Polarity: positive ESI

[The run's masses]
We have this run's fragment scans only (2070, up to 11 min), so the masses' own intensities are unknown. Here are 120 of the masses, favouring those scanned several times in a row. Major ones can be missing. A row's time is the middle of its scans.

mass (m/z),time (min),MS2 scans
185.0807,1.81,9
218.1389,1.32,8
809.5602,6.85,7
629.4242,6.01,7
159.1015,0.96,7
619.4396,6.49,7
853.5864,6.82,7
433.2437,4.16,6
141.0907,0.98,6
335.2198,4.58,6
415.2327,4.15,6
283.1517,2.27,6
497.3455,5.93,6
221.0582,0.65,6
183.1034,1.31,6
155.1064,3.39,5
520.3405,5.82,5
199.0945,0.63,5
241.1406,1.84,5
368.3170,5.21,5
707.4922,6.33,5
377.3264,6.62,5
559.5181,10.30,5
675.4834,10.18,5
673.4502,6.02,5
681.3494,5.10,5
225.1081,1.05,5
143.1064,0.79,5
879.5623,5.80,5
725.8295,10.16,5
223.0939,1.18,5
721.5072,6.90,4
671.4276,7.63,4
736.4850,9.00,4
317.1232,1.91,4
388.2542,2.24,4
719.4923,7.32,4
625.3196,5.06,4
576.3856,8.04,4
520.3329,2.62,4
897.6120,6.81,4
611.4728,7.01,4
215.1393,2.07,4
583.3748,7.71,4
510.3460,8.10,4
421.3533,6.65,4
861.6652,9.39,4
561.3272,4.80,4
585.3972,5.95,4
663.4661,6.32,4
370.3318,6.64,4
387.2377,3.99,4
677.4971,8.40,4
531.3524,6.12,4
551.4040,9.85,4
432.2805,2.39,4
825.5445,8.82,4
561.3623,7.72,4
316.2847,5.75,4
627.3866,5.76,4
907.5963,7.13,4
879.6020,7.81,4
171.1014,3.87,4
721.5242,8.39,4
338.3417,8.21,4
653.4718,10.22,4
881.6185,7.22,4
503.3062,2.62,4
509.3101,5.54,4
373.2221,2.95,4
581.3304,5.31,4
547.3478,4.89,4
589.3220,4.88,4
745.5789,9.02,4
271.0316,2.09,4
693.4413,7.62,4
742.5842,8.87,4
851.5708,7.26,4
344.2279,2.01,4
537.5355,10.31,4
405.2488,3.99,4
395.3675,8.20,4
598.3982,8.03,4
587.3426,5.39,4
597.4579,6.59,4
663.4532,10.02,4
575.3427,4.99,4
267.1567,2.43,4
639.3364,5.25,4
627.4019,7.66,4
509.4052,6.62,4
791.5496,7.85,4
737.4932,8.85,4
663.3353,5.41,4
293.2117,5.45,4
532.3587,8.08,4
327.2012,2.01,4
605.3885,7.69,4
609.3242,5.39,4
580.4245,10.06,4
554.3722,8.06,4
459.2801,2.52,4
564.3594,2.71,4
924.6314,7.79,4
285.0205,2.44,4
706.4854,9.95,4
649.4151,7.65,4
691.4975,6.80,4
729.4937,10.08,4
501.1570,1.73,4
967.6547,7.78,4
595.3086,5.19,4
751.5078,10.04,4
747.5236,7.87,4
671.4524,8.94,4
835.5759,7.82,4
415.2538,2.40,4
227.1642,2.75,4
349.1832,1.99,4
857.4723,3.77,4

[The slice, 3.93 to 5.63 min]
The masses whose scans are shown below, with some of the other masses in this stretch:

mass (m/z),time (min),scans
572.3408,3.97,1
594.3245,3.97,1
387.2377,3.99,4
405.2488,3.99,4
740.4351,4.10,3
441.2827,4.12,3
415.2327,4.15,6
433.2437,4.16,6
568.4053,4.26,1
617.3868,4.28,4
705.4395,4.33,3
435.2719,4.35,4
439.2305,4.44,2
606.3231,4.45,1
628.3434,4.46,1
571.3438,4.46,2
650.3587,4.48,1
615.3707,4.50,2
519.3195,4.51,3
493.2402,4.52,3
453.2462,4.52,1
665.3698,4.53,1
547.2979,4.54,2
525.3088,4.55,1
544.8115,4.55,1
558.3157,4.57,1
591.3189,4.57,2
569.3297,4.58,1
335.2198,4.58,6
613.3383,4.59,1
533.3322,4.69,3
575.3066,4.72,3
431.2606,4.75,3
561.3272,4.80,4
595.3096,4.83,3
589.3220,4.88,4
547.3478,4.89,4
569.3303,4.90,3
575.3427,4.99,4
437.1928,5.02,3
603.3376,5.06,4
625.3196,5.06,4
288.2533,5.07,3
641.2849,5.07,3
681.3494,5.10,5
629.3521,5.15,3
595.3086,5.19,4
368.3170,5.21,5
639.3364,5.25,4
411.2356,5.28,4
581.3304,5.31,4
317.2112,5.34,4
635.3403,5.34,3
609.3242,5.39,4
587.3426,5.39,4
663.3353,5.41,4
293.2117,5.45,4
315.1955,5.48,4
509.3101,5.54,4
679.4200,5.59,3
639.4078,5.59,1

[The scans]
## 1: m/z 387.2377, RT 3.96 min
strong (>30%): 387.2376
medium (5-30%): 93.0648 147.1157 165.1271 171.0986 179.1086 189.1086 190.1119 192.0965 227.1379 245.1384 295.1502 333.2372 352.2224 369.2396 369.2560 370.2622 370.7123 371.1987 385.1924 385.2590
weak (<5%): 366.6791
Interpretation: Best ion formula, uncertain: C20H35O7+. A better scan would help confirm this.

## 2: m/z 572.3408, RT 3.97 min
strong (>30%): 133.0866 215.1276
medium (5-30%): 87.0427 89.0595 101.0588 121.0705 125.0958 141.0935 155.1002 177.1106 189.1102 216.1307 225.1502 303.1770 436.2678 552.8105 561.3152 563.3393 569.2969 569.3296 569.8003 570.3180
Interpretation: [M+H]+ of C24H49N3O12; best candidate, uncertain: [N-]=[N+]=NCCOCCOCCOCCOCCOCCOCCOCCOCCOCCOCCOCCO. A better scan would help confirm this. Confidence 0.68.
Fragment ions:
89.0595: C4H9O2+
101.0588: C5H9O2+
125.0958: C8H13O+
133.0866: C6H13O3+
215.1276: C11H19O4+
225.1502: C16H19N+•
Structure candidates for C24H49N3O12 [M+H]+, most likely first:
[N-]=[N+]=NCCOCCOCCOCCOCCOCCOCCOCCOCCOCCOCCOCCO (0.68)
none of these (0.32)

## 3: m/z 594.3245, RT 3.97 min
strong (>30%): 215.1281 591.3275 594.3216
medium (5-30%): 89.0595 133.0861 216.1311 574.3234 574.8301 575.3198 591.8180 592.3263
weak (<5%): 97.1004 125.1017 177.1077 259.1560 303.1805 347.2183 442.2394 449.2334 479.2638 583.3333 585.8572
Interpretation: Comes out with scan 2, and the two masses fit one molecule, C24H49N3O12, as [M+H]+ there and [M+Na]+ here. From this scan alone: By mass alone: 133.0861 C6H13O3+, 97.1004 C7H13+, 89.0595 C4H9O2+.

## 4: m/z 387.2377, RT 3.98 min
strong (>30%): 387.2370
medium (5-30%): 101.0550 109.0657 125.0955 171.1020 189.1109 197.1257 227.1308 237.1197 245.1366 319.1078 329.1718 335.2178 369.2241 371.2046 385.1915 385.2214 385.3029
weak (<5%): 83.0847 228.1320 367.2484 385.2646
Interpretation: Best ion formula, uncertain: C20H35O7+.

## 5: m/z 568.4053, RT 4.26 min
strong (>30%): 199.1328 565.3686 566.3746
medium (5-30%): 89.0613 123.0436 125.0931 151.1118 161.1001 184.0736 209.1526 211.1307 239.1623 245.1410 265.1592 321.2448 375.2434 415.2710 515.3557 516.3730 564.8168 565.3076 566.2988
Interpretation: By mass alone: 151.1118 C10H15O+.

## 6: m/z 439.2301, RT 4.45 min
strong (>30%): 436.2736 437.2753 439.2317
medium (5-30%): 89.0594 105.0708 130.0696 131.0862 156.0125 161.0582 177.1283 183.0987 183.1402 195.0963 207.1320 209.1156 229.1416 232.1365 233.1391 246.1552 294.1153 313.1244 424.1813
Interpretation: By mass alone: 89.0594 C4H9O2+.

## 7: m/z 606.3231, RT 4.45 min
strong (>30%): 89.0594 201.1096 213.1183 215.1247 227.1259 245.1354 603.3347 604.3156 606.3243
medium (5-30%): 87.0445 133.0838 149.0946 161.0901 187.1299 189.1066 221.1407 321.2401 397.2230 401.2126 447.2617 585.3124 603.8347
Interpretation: By mass alone: 89.0594 C4H9O2+, 87.0445 C4H7O2+.

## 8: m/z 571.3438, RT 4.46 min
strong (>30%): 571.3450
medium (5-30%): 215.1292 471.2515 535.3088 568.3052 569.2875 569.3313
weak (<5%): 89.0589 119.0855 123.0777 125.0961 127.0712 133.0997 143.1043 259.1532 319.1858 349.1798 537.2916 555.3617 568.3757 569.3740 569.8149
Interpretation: By mass alone: 125.0961 C8H13O+, 119.0855 C9H11+, 89.0589 C4H9O2+.

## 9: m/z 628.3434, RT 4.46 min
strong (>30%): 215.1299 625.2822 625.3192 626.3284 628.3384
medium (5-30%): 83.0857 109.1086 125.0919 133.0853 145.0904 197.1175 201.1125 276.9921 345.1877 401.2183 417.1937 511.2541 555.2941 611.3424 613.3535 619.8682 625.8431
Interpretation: By mass alone: 83.0857 C6H11+.

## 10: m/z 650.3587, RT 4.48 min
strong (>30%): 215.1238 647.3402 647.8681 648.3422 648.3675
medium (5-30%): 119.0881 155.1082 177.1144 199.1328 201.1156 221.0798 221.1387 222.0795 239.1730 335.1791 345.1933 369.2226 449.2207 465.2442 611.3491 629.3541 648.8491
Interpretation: Best ion formula, uncertain: C38H49N3NaO5+. A better scan would help confirm this.

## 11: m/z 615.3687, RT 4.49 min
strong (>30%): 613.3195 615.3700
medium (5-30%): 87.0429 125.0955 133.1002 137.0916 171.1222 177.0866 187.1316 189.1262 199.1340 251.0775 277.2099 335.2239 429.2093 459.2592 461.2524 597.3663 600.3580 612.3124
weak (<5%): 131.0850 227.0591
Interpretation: By mass alone: 133.1002 C10H13+, 131.0850 C10H11+.

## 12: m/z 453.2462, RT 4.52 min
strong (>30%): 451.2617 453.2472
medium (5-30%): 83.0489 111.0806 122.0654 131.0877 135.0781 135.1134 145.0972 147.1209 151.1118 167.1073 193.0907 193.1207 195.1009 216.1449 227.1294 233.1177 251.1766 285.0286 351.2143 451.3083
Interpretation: By mass alone: 151.1118 C10H15O+, 145.0972 C6H13N2O2+, 111.0806 C7H11O+, 83.0489 C5H7O+.

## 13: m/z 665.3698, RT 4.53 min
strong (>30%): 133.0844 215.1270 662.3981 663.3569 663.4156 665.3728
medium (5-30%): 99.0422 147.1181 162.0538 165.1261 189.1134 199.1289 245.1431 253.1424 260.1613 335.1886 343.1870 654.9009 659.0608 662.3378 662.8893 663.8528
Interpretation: Unknown.

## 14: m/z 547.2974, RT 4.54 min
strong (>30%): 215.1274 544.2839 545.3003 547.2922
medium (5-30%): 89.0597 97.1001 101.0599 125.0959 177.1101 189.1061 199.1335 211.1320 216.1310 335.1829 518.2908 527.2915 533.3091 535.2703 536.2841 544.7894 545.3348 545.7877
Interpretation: Losses from the precursor: HF to 527.2915. By mass alone: 125.0959 C8H13O+, 101.0599 C5H9O2+, 89.0597 C4H9O2+.

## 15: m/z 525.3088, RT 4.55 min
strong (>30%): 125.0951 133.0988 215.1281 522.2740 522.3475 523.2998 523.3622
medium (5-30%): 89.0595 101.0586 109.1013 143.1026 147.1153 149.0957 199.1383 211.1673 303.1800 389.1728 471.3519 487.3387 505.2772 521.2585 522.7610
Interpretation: By mass alone: 149.0957 C10H13O+, 109.1013 C8H13+, 89.0595 C4H9O2+.

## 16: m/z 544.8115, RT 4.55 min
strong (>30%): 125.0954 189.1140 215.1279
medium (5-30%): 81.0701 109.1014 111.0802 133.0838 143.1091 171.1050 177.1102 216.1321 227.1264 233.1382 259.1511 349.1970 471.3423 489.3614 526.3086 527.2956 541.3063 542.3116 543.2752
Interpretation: By mass alone: 111.0802 C7H11O+, 109.1014 C8H13+, 81.0701 C6H9+.

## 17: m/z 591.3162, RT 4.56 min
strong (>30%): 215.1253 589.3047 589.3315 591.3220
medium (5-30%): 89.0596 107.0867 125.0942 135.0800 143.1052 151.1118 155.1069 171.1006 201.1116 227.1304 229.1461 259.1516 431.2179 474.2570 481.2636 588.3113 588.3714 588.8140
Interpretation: By mass alone: 155.1069 C9H15O2+, 151.1118 C10H15O+, 89.0596 C4H9O2+.

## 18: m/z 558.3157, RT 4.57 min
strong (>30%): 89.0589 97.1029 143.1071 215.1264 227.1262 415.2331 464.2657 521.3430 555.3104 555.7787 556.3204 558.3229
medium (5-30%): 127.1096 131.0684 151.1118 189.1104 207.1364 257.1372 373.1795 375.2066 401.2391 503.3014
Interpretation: Best ion formula, uncertain: C26H50NNaO8P+. Another ion of the same compound would help confirm this.

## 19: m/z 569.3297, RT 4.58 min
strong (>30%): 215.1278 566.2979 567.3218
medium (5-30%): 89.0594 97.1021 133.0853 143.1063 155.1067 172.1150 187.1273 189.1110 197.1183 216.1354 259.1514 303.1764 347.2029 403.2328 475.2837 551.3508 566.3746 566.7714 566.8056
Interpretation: Best ion formula, uncertain: C30H49O10+. A better scan would help confirm this.

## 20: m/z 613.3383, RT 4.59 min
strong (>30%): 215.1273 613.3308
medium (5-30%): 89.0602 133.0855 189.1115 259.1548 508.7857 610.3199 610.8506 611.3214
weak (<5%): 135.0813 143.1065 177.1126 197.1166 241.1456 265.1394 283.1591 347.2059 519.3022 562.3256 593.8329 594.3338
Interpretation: By mass alone: 143.1065 C8H15O2+, 133.0855 C6H13O3+, 89.0602 C4H9O2+.

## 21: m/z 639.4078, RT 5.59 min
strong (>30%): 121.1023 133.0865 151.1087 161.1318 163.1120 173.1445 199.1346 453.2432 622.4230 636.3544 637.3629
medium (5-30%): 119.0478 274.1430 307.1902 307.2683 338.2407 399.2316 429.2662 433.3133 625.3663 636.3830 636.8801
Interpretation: By mass alone: 163.1120 C11H15O+, 161.1318 C12H17+.

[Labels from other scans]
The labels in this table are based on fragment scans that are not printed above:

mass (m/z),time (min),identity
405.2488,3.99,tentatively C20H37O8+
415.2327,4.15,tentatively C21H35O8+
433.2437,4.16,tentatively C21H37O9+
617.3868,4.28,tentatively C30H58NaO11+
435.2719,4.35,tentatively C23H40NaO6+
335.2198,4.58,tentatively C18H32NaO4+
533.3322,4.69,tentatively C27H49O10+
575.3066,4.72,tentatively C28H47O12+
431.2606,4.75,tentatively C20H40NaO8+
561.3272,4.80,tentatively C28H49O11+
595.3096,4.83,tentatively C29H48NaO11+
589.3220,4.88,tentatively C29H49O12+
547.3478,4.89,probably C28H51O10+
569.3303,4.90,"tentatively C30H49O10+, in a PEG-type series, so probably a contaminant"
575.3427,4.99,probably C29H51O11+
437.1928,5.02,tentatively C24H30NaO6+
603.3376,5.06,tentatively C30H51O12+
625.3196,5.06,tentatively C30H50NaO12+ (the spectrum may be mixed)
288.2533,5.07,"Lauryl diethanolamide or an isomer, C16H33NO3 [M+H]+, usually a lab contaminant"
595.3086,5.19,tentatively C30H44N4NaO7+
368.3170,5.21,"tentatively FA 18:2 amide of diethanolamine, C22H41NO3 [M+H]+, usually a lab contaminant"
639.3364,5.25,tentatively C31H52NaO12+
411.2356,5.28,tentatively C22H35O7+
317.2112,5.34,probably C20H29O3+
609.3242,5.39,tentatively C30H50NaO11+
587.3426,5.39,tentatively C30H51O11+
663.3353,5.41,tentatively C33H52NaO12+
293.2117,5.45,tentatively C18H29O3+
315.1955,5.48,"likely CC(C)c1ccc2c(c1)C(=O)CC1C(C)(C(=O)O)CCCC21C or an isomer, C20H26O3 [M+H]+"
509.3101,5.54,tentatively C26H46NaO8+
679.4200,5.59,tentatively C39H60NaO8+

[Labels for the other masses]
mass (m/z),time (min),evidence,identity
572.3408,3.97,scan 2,"tentatively [N-]=[N+]=NCCOCCOCCOCCOCCOCCOCCOCCOCCOCCOCCOCCO, C24H49N3O12 [M+H]+, usually a lab contaminant"
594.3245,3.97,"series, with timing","probably [M+Na]+ of the molecule that gives 572.3408 (C24H49N3O12), usually a lab contaminant"
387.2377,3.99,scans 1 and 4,tentatively C20H35O7+
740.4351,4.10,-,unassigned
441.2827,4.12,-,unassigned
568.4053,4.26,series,"likely an ethoxylated polymer, in a series with steps of C2H4O"
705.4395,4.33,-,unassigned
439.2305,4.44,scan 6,unassigned
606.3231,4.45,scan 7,unassigned
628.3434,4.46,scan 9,unassigned
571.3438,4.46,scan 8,unassigned
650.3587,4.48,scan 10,tentatively C38H49N3NaO5+
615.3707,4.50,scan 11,unassigned
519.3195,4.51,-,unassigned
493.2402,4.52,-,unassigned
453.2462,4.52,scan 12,unassigned
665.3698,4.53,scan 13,unassigned
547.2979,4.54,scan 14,unassigned
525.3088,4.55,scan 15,unassigned
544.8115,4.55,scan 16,unassigned
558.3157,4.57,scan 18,tentatively C26H50NNaO8P+
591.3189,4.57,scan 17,unassigned
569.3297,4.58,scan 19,"tentatively C30H49O10+, in a PEG-type series, so probably a contaminant"
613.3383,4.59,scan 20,unassigned
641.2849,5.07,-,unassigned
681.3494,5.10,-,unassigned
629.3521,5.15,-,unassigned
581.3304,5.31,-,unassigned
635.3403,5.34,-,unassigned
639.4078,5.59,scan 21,unassigned

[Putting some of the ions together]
- At 3.97 min, 2 masses probably come from one molecule, tentatively [N-]=[N+]=NCCOCCOCCOCCOCCOCCOCCOCCOCCOCCOCCOCCO (C24H49N3O12), usually a lab contaminant: 572.3408 [M+H]+ and 594.3245 [M+Na]+.